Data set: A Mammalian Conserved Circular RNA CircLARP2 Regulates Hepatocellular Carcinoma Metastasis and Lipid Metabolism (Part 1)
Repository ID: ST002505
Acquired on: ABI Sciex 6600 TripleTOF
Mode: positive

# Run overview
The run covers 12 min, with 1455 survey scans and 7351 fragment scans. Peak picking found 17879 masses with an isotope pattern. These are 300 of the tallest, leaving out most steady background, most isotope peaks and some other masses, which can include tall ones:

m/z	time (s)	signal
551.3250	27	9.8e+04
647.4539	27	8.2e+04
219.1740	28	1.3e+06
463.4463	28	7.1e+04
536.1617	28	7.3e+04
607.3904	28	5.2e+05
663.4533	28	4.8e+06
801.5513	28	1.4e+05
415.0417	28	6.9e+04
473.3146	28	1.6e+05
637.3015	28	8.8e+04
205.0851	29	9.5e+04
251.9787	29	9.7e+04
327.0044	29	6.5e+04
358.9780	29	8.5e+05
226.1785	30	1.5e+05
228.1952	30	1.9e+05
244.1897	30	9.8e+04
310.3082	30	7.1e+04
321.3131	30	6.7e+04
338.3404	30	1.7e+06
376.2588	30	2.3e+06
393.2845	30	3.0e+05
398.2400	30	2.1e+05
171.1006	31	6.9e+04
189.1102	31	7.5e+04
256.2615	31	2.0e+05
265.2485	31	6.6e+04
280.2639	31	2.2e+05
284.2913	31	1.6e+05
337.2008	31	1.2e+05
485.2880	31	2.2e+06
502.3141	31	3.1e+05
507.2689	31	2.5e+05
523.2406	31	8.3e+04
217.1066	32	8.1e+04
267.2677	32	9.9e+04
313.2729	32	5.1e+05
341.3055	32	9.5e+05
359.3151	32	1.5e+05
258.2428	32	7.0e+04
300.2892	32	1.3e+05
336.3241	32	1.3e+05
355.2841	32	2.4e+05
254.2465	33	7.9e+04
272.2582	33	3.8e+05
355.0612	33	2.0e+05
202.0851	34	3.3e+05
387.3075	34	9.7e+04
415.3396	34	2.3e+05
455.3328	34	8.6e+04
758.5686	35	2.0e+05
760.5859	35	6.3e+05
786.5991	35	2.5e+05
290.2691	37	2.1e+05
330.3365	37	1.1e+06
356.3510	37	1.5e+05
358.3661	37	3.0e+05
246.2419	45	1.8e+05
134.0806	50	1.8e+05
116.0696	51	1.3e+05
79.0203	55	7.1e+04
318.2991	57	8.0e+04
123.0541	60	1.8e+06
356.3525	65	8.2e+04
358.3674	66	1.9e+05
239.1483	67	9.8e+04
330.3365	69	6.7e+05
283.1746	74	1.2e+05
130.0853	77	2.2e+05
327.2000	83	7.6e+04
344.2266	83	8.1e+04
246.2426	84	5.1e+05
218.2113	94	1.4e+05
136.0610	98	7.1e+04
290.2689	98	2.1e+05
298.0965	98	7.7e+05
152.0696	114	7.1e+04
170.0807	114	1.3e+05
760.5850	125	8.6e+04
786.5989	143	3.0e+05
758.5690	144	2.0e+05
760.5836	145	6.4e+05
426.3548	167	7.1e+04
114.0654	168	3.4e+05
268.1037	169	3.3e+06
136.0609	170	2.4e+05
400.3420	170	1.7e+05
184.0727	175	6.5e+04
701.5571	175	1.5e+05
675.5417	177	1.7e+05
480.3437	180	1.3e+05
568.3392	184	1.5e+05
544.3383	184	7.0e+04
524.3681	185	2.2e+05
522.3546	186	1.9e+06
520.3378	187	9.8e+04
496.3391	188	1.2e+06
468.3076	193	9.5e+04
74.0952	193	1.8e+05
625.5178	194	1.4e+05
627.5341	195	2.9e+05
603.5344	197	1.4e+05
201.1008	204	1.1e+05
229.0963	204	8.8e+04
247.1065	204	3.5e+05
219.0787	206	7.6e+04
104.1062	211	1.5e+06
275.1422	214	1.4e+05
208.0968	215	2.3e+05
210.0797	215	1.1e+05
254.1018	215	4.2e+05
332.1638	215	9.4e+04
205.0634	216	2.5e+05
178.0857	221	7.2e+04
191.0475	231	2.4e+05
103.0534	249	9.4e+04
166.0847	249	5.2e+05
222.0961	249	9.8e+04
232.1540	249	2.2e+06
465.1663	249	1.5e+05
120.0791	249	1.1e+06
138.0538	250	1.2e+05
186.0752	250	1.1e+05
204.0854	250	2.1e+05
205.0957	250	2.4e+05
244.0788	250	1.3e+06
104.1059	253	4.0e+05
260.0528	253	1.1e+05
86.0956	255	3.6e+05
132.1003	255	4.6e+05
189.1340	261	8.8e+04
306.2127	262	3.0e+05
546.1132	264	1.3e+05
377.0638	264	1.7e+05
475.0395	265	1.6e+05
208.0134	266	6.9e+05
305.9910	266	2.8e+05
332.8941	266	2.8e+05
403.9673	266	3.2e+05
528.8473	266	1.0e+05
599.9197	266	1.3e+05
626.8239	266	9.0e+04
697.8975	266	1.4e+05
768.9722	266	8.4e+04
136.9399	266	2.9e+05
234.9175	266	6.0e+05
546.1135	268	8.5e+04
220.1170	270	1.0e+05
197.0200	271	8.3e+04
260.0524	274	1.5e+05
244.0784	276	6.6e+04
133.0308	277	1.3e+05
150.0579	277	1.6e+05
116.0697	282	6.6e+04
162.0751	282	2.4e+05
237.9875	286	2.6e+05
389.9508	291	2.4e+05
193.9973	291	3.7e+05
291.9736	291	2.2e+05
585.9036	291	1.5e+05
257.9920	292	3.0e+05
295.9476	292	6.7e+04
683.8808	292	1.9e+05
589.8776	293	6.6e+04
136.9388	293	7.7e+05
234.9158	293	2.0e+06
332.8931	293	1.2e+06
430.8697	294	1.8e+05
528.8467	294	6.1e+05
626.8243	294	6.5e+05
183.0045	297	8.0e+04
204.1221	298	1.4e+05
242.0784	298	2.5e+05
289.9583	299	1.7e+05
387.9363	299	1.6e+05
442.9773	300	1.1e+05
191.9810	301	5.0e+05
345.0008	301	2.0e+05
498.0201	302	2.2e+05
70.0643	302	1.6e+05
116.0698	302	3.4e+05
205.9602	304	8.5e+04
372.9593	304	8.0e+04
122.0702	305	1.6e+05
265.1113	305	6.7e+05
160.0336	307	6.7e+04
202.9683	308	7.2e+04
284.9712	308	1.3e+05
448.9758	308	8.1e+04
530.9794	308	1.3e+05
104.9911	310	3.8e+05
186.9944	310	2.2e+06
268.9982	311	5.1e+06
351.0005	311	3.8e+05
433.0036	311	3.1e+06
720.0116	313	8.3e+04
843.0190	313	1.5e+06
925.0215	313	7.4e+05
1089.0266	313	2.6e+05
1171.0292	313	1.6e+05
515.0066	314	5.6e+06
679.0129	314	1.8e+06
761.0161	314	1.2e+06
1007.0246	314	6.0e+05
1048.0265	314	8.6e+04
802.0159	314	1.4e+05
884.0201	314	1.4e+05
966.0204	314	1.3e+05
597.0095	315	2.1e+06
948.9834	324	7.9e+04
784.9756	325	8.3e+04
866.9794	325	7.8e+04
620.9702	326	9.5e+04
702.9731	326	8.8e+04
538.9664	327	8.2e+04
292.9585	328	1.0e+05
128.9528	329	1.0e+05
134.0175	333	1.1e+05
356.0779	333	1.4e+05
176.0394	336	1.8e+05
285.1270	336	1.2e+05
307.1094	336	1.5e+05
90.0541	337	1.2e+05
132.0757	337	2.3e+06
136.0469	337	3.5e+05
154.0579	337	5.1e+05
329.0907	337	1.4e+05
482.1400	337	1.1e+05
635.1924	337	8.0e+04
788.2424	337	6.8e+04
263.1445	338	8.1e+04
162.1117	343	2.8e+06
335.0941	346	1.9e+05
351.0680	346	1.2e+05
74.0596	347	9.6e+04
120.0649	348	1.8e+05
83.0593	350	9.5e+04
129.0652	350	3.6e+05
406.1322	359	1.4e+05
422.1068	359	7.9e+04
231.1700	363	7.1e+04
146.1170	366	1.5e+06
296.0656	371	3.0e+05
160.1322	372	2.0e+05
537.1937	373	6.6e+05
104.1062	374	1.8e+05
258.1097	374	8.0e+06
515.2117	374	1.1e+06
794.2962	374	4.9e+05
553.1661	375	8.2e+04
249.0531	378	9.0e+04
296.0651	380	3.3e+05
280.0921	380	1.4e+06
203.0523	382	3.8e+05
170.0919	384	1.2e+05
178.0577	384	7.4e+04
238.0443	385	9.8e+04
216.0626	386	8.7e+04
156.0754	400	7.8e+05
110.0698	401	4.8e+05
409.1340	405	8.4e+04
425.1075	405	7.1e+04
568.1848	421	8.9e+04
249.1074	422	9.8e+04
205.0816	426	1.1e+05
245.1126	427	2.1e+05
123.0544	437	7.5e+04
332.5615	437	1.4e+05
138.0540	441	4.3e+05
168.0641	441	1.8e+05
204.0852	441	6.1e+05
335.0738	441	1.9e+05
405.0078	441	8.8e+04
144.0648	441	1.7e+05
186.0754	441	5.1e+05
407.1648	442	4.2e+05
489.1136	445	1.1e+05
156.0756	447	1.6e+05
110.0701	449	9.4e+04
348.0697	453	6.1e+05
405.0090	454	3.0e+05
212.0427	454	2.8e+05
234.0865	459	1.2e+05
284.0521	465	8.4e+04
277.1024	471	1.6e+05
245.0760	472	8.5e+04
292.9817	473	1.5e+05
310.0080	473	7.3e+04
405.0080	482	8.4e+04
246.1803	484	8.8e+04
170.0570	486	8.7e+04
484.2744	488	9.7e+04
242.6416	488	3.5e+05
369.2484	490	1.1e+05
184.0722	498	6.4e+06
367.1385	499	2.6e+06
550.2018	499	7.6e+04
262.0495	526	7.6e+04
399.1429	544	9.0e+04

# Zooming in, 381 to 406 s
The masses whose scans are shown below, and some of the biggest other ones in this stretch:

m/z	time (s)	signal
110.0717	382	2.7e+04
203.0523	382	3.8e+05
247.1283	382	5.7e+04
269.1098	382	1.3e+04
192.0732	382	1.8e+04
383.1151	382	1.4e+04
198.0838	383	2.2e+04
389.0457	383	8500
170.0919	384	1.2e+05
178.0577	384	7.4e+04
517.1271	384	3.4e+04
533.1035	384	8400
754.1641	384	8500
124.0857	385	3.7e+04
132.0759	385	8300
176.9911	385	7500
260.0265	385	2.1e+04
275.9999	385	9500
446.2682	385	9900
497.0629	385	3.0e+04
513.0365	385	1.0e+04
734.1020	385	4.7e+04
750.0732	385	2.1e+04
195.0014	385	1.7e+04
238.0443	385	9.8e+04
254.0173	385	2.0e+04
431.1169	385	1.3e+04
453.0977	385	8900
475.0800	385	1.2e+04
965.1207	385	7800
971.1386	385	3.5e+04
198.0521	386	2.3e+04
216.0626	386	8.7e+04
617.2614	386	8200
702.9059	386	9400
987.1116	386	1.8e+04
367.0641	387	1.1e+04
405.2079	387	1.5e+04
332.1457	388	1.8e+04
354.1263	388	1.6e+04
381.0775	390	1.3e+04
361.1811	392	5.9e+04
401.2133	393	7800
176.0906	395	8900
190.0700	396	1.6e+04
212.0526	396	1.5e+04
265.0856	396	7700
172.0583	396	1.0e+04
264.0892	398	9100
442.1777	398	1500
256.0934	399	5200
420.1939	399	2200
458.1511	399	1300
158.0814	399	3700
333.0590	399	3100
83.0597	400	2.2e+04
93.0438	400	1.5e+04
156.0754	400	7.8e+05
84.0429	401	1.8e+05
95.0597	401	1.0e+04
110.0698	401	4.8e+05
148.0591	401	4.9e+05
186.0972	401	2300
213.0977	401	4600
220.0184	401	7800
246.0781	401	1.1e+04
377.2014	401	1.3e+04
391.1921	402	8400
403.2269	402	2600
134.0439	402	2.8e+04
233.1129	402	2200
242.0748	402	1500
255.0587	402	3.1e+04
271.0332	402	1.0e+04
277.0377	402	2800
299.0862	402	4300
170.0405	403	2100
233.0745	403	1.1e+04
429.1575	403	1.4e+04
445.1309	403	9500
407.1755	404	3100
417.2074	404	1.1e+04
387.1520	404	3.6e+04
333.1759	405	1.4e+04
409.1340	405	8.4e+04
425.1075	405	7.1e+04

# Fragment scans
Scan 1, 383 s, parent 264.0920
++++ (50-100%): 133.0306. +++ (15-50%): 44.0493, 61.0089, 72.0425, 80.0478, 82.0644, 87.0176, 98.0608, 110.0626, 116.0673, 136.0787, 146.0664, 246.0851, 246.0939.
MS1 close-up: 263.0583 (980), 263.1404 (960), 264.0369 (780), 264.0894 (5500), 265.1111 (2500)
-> Small ions: 98.0608 C5H8NO+, 44.0493 C2H6N+.

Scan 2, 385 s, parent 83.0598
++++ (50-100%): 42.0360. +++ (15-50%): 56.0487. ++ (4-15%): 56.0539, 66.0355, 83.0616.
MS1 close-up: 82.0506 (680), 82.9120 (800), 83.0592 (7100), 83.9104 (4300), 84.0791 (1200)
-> Losses from the precursor: HCN to 56.0487. The ion is C4H7N2+. Some main peaks are unassigned, so the spectrum may be mixed.

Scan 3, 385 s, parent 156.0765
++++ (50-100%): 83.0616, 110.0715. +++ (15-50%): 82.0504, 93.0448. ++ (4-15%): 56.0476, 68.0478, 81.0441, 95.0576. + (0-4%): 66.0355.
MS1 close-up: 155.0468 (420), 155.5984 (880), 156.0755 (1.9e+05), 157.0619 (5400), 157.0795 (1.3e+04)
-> Assigned ions: 110.0715 C5H8N3+, 93.0448 C5H5N2+, 83.0616 C4H7N2+, 81.0441 C4H5N2+. histidine, C6H9N3O2, [M+H]+, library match (level 2). SMILES NC(Cc1cnc[nH]1)C(=O)O. (Organic acids and derivatives / Carboxylic acids and derivatives)

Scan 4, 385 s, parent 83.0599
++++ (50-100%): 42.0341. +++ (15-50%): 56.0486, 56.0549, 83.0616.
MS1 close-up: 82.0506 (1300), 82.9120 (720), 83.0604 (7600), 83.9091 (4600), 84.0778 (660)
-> Peaks explained: 56.0486 C3H6N+, 42.0341 C2H4N+. The ion is C4H7N2+. Confidence 0.98.

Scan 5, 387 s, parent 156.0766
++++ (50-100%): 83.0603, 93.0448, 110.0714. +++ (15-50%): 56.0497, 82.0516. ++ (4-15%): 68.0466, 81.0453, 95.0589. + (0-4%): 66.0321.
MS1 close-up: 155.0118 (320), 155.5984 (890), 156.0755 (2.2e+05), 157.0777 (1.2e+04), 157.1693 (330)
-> Losses: CH2O2 (formic acid (or H2O + CO)) to 110.0714. Diagnostic: 110.0714 histidine immonium. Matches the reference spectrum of histidine. Formula C6H9N3O2, ion [M+H]+, structure NC(Cc1cnc[nH]1)C(=O)O. Compound class: Organic acids and derivatives / Carboxylic acids and derivatives.

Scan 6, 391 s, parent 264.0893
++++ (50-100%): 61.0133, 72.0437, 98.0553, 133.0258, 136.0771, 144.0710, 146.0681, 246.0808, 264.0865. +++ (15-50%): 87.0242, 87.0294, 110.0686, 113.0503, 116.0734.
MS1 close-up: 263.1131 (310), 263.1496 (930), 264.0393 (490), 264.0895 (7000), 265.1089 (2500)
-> Small ions: 72.0437 C3H6NO+.

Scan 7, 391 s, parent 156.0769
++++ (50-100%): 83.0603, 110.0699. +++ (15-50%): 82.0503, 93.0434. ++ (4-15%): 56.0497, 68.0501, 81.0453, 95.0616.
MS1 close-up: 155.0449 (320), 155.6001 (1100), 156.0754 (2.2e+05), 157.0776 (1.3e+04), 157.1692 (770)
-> Peaks explained: 110.0699 C5H8N3+, 93.0434 C5H5N2+, 83.0603 C4H7N2+, 81.0453 C4H5N2+. [M+H]+, C6H9N3O2, NC(Cc1cnc[nH]1)C(=O)O, histidine [level 2]. Belongs to Organic acids and derivatives > Carboxylic acids and derivatives.

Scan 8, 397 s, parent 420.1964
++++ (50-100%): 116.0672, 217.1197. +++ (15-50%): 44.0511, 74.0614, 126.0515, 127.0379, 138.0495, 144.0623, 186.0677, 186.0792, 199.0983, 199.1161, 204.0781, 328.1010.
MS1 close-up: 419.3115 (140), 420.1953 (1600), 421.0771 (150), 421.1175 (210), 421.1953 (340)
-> Fragment formulas: 328.1010 C14H18NO8+, 127.0379 C6H7O3+, 74.0614 C3H8NO+. Ion C17H30N3O9+, likely [M+H]+ of C17H29N3O9; structure open. Confidence 0.93. Class: Organooxygen compounds.
Chance of each structure for C17H29N3O9 [M+H]+: CC(=O)NC1C(OC(C)C(N)C(=O)N2CCCC2C(=O)O)OC(CO)C(O)C1O (in silico) (20%); not listed (80%)

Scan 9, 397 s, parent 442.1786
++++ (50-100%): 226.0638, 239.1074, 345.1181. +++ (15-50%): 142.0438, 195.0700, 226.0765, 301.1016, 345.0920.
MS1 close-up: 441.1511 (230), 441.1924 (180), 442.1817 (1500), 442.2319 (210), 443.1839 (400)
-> Elutes with scan 8, and together they fit one molecule, C17H29N3O9, as [M+H]+ there and [M+Na]+ here. The ion is then C17H29N3NaO9+.

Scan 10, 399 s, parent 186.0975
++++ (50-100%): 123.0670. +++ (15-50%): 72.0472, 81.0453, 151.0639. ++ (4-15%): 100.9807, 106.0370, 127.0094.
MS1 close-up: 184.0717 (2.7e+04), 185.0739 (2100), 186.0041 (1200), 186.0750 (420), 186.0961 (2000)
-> Small ions: 81.0453 C4H5N2+. Candidate ion formulas, none certain: C6H12N5O2+ 0.17.

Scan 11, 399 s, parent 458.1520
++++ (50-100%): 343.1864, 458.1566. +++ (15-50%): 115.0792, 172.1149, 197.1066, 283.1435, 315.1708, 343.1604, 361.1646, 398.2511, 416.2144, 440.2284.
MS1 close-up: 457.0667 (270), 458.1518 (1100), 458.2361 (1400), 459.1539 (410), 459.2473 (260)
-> Appears at about the same time as scan 8, and together they fit one molecule, C17H29N3O9, as [M+H]+ there and [M+K]+ here. So this ion is probably C17H29KN3O9+.

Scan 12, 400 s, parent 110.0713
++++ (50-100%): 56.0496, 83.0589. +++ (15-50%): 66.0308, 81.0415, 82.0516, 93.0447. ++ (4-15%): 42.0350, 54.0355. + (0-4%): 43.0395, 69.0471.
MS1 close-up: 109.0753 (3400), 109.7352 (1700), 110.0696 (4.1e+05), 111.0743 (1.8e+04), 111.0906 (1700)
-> Appears at about the same time as scan 7, which has this ion among its fragments, so it may be a piece broken off in the ion source. From this scan alone: Fragment formulas: 83.0589 C4H7N2+, 56.0496 C3H6N+. The ion is C5H8N3+. Possibly formed in the source. Confidence 1.00.

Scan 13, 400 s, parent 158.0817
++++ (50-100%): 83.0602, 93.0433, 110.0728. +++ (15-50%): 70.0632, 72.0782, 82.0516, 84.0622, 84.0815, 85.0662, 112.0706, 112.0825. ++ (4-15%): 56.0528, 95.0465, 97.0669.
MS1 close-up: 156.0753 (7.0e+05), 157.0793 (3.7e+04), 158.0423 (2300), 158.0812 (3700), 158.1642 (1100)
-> Small ions: 84.0815 C5H10N+, 83.0602 C4H7N2+. The spectrum may be mixed.

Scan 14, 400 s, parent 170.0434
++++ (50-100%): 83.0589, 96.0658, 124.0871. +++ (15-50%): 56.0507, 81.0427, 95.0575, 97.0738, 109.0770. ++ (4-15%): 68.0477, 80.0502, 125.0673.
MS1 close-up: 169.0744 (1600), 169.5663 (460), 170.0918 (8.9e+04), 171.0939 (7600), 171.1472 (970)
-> Small ions: 56.0507 C3H6N+. The spectrum may be mixed.

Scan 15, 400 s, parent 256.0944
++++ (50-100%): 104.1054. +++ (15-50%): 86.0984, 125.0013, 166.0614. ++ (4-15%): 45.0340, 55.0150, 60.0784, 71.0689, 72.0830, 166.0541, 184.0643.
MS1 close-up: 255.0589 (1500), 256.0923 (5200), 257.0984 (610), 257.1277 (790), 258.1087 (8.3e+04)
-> The ion is C8H19NO6P+. This scan alone may not settle the call. Confidence 0.94.
Chance of each structure for C8H18NO6P [M+H]+: C[N+](C)(C)CCOP(=O)([O-])OCC(=O)CO (in silico) (9%); CC(OP(=O)([O-])OCC[N+](C)(C)C)C(=O)O (in silico) (3%); not listed (88%)

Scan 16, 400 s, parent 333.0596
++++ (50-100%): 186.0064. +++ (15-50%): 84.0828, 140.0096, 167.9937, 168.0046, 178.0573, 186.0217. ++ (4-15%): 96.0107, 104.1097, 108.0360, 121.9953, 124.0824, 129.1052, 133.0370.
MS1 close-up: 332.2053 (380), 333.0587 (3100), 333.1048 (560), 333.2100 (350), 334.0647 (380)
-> Candidate ion formulas, none certain: C10H14N4O7P+ 0.49.

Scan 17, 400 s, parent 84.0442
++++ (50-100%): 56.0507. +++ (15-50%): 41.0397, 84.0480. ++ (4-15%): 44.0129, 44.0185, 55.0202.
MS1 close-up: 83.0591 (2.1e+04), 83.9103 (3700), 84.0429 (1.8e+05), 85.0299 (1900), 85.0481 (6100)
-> Assigned ions: 56.0507 C3H6N+, 44.0129 CH2NO+, 41.0397 C3H5+. Best ion formula, uncertain: C4H6NO+. Possibly formed in the source. Confidence 0.78.

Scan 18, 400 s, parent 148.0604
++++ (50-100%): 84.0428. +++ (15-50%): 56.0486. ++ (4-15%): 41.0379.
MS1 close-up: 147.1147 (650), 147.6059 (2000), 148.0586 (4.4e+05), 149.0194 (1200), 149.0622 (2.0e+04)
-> Assigned ions: 84.0428 C4H6NO+, 56.0486 C3H6N+. [M+H]+ of glutamic acid (C5H9NO4); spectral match. NC(CCC(=O)O)C(=O)O. Class: Organic acids and derivatives > Carboxylic acids and derivatives.

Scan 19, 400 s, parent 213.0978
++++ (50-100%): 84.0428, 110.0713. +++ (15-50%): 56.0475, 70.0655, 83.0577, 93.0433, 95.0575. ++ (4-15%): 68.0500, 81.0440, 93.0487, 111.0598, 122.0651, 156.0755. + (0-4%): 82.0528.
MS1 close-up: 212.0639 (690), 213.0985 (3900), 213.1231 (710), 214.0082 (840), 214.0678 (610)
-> Peaks explained: 110.0713 C5H8N3+, 93.0433 C5H5N2+, 70.0655 C4H8N+. Best ion formula, uncertain: C8H13N4O3+. Confidence 0.65. Class: Carboxylic acids and derivatives.
Chance of each structure for C8H12N4O3 [M+H]+: Gly-his, NCC(=O)NC(Cc1cnc[nH]1)C(=O)O (19%); 3-(1H-imidazol-5-yl)-2-(methylcarbamoylamino)propanoic acid, CNC(=O)NC(Cc1cnc[nH]1)C(=O)O (9%); Histidylglycine, NC(Cc1c[nH]cn1)C(=O)NCC(=O)O (8%); not listed (64%)

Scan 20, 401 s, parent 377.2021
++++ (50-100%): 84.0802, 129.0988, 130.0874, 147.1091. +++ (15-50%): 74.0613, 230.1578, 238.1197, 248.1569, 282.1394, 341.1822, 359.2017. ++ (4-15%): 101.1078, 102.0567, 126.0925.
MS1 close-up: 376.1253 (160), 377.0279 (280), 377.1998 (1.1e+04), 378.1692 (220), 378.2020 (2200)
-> Losses from the precursor: 2 H2O to 341.1822. Best ion formula, uncertain: C15H29N4O7+. The call may need more than this one scan. Confidence 0.77.

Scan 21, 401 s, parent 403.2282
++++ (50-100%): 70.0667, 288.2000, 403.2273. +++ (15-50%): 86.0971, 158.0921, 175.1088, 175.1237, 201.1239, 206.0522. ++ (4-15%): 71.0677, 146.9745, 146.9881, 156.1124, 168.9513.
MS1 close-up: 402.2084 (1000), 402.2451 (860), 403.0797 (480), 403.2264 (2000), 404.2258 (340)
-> Peaks explained: 288.2000 C12H26N5O3+, 175.1237 C11H15N2+. Ion C16H31N6O6+, likely [M+H]+ of C16H30N6O6; structure open. Confidence 0.94. Class: Polypeptides.
Chance of each structure for C16H30N6O6 [M+H]+: aspartylleucylarginine, CC(C)CC(NC(=O)C(N)CC(=O)O)C(=O)NC(CCCN=C(N)N)C(=O)O (18%); Asp-Ile-Arg, CCC(C)C(NC(=O)C(N)CC(=O)O)C(=O)NC(CCCN=C(N)N)C(=O)O (8%); not listed (74%)

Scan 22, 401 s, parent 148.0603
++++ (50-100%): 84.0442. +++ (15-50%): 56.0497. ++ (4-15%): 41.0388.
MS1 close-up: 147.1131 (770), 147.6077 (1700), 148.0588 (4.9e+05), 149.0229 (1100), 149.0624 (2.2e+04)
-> Assigned ions: 84.0442 C4H6NO+, 56.0497 C3H6N+, 41.0388 C3H5+. [M+H]+, C5H9NO4, NC(CCC(=O)O)C(=O)O, glutamic acid [level 2]. Compound class: Organic acids and derivatives > Carboxylic acids and derivatives.

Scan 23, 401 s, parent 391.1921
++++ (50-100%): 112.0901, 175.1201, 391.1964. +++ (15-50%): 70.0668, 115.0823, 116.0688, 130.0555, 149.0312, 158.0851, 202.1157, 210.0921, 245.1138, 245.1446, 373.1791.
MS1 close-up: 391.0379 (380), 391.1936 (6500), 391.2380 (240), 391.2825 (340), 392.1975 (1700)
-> Losses from the precursor: H2O to 373.1791.

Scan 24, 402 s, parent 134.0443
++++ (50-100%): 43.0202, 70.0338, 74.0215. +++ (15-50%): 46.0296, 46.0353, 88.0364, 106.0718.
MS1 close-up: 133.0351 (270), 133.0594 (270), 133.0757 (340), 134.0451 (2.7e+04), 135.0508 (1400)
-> The ion is C4H8NO4+. Some main peaks are unassigned, so the spectrum may be mixed.

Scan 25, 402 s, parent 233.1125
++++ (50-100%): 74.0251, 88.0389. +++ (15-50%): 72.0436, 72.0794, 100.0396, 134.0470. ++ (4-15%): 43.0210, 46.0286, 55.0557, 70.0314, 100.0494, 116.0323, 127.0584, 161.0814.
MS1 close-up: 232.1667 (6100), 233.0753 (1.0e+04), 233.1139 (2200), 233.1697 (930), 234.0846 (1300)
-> Peaks explained: 88.0389 C3H6NO2+, 72.0794 C4H10N+, 72.0436 C3H6NO+. Ion C9H17N2O5+, likely [M+H]+ of C9H16N2O5; structure open. Confidence 0.86. Class: Carboxylic acids and derivatives. The spectrum may be mixed.

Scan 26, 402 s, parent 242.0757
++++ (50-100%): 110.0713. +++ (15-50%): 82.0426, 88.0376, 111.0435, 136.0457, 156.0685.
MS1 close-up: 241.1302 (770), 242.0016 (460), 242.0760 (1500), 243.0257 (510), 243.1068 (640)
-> Ion C9H12N3O5+, likely [M+H]+ of C9H11N3O5; structure open. Confidence 0.92. Class: Carboxylic acids and derivatives. This scan alone may not settle the call.
Chance of each structure for C9H11N3O5 [M+H]+: O=C(O)CC(=O)NC(Cc1cnc[nH]1)C(=O)O (in silico) (20%); not listed (80%)

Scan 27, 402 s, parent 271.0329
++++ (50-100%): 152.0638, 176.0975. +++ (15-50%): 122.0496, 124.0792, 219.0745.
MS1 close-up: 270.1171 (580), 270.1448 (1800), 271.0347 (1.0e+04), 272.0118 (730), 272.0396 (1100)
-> Best ion formula, uncertain: C8H12KN2O6+. Another ion of the same compound would help confirm this. Some main peaks are unassigned, so the spectrum may be mixed.

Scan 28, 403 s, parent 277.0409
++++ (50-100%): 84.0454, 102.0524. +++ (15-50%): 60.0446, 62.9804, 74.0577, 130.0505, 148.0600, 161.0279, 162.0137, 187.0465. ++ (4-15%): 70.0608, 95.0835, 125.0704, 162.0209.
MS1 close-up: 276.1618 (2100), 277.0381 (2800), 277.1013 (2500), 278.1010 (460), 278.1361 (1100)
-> Small ions: 84.0454 C4H6NO+, 60.0446 C2H6NO+. The spectrum may be mixed.

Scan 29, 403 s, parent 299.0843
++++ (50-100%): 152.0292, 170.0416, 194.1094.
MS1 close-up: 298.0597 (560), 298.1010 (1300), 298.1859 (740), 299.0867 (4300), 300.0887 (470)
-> Losses from the precursor: C5H7NO3 to 170.0416. Best ion formula, uncertain: C10H16N2NaO7+.

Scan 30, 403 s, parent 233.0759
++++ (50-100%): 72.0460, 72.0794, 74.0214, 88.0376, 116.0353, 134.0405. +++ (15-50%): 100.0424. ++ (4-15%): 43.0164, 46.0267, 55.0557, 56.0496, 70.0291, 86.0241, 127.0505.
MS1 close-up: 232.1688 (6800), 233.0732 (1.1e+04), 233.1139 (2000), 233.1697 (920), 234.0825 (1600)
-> Ion C8H13N2O6+, likely [M+H]+ of C8H12N2O6; structure open. Some main peaks are unassigned, so the spectrum may be mixed.

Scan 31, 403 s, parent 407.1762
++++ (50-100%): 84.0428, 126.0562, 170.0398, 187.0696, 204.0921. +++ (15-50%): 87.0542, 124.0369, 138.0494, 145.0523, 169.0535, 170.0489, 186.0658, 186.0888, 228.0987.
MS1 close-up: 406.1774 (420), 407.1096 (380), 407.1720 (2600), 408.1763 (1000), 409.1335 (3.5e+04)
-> Assigned product ions: 187.0696 C7H11N2O4+, 186.0658 C10H8N3O+, 126.0562 C6H8NO2+, 87.0542 C3H7N2O+. Best ion formula, uncertain: C15H27N4O9+. Confidence 0.75.

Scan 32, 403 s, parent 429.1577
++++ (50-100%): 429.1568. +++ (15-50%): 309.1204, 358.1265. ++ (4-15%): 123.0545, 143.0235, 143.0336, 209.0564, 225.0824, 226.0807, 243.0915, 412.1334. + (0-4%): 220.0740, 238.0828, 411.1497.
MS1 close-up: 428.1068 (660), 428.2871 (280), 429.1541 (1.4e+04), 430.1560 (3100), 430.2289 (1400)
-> Elutes with scan 31, and the two masses fit one molecule, C15H26N4O9, as [M+H]+ there and [M+Na]+ here. So this ion is probably C15H26N4NaO9+.

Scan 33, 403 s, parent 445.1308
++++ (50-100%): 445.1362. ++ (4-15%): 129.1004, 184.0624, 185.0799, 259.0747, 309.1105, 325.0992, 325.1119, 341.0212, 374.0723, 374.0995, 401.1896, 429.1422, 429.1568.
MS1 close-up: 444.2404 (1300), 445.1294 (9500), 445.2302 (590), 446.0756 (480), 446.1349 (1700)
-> Appears at about the same time as scan 31, and together they fit one molecule, C15H26N4O9, as [M+H]+ there and [M+K]+ here. That would make the ion C15H26KN4O9+.

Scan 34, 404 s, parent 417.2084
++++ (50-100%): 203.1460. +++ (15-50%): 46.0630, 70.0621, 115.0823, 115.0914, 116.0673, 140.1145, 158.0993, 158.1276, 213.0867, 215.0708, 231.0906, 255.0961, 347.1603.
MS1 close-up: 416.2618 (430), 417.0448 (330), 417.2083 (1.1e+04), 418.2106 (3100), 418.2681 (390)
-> Unassigned.

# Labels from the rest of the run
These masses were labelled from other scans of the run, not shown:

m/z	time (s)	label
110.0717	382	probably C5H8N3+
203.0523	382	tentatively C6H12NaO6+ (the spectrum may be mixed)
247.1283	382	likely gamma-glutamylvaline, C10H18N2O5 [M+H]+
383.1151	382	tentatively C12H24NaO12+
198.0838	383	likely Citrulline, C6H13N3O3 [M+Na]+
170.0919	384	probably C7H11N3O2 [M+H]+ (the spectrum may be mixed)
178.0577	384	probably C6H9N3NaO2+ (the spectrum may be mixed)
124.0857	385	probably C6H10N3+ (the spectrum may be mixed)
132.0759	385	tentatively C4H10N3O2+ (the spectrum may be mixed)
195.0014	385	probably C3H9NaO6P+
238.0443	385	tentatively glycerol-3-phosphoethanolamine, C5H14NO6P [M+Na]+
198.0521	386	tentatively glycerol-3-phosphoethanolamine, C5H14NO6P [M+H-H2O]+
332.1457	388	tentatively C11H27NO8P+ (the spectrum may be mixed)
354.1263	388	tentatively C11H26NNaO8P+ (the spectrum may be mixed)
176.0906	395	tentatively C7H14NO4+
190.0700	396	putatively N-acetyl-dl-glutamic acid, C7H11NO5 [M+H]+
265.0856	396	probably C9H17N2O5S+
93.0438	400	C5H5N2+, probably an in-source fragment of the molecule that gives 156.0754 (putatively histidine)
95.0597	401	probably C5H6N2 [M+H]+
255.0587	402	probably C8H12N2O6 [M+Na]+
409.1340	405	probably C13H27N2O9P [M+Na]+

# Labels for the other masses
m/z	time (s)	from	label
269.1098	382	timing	probably [M+Na]+ of the molecule that gives 247.1283 (likely gamma-glutamylvaline)
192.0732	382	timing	probably [M+Na]+ of the molecule that gives 170.0919 (C7H11N3O2)
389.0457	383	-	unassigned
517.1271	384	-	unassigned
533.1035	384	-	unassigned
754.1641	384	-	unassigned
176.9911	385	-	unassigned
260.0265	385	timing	probably [M+2Na-H]+ of the molecule that gives 238.0443 (tentatively glycerol-3-phosphoethanolamine)
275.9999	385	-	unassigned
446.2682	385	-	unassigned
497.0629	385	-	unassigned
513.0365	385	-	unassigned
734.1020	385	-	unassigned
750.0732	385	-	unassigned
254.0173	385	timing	probably [M+K]+ of the molecule that gives 238.0443 (tentatively glycerol-3-phosphoethanolamine)
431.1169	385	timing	probably [2M+H]+ of the molecule that gives 238.0443 (tentatively glycerol-3-phosphoethanolamine)
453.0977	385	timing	probably [2M+Na]+ of the molecule that gives 238.0443 (tentatively glycerol-3-phosphoethanolamine)
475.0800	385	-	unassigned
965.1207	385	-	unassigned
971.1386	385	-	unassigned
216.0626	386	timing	probably [M+H]+ of the molecule that gives 238.0443 (tentatively glycerol-3-phosphoethanolamine)
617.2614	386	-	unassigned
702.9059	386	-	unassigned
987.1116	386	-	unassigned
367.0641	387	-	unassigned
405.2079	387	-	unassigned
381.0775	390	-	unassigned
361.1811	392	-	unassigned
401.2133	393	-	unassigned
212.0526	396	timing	probably [M+Na]+ of the molecule that gives 190.0700 (putatively N-acetyl-dl-glutamic acid)
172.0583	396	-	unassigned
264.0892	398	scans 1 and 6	unassigned
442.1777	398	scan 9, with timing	probably [M+Na]+ of the molecule that gives 420.1939 (C17H29N3O9)
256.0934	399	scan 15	probably C8H19NO6P+
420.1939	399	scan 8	probably C17H29N3O9 [M+H]+
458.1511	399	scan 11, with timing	probably [M+K]+ of the molecule that gives 420.1939 (C17H29N3O9)
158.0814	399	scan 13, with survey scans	probably an isotope peak of 156.0754
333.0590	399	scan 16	unassigned
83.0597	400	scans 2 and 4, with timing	C4H7N2+, probably an in-source fragment of the molecule that gives 110.0698 (C5H8N3+)
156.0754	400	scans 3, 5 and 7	putatively histidine, C6H9N3O2 [M+H]+
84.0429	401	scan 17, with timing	C4H6NO+, probably an in-source fragment of the molecule that gives 148.0591 (putatively glutamic acid)
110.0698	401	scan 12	C5H8N3+
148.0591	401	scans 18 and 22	putatively glutamic acid, C5H9NO4 [M+H]+
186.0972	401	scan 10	unassigned
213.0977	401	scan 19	tentatively C8H13N4O3+
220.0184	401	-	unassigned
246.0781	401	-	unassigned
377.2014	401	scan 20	tentatively C15H29N4O7+
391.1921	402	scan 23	unassigned
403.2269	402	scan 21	probably C16H30N6O6 [M+H]+
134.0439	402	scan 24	probably C4H8NO4+ (the spectrum may be mixed)
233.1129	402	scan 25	probably C9H16N2O5 [M+H]+ (the spectrum may be mixed)
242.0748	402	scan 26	probably C9H11N3O5 [M+H]+
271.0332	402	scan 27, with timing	probably [M+K]+ of the molecule that gives 255.0587 (C8H12N2O6)
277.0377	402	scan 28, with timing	probably [M+2Na-H]+ of the molecule that gives 233.0745 (C8H12N2O6)
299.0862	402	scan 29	tentatively C10H16N2NaO7+
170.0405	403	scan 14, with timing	probably an in-source fragment of the molecule that gives 299.0862 (tentatively C10H16N2NaO7+)
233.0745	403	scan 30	probably C8H12N2O6 [M+H]+ (the spectrum may be mixed)
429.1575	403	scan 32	tentatively C15H26N4NaO9+, which with 407.1755 and 445.1309 fits [M+Na]+ of C15H26N4O9
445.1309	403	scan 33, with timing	probably [M+K]+ of the molecule that gives 429.1575 (tentatively C15H26N4O9)
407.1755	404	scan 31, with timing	probably [M+H]+ of the molecule that gives 429.1575 (tentatively C15H26N4O9)
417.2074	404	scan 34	unassigned
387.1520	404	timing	probably [M+H]+ of the molecule that gives 409.1340 (C13H27N2O9P)
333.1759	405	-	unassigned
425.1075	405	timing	probably [M+K]+ of the molecule that gives 409.1340 (C13H27N2O9P)

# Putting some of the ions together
- At 382 s, 2 masses probably come from one molecule, likely gamma-glutamylvaline (C10H18N2O5): 247.1283 [M+H]+ and 269.1098 [M+Na]+.
- At 384 s, 2 masses probably come from one molecule, C7H11N3O2: 170.0919 [M+H]+ and 192.0732 [M+Na]+.
- At 385 s, 6 masses probably come from one molecule, tentatively glycerol-3-phosphoethanolamine (C5H14NO6P): 238.0443 [M+Na]+, 216.0626 [M+H]+, 254.0173 [M+K]+, 260.0265 [M+2Na-H]+, 431.1169 [2M+H]+ and 453.0977 [2M+Na]+.
- At 396 s, 2 masses probably come from one molecule, putatively N-acetyl-dl-glutamic acid (C7H11NO5): 190.0700 [M+H]+ and 212.0526 [M+Na]+.
- At 399 s, 3 masses probably come from one molecule, C17H29N3O9: 420.1939 [M+H]+, 442.1777 [M+Na]+ and 458.1511 [M+K]+.
- At 400 s, 2 masses probably come from one molecule, putatively histidine (C6H9N3O2): 156.0754 [M+H]+ and 93.0438 fragment.
- At 401 s, 2 masses probably come from one molecule, putatively glutamic acid (C5H9NO4): 148.0591 [M+H]+ and 84.0429 fragment.
- At 402 s, 2 masses probably come from one molecule, C8H12N2O6: 255.0587 [M+Na]+ and 271.0332 [M+K]+.
- At 403 s, 2 masses probably come from one molecule, C8H12N2O6: 233.0745 [M+H]+ and 277.0377 [M+2Na-H]+.
- At 403 s, 3 masses probably come from one molecule, C15H26N4O9: 429.1575 [M+Na]+, 407.1755 [M+H]+ and 445.1309 [M+K]+.
- At 405 s, 3 masses probably come from one molecule, C13H27N2O9P: 409.1340 [M+Na]+, 387.1520 [M+H]+ and 425.1075 [M+K]+.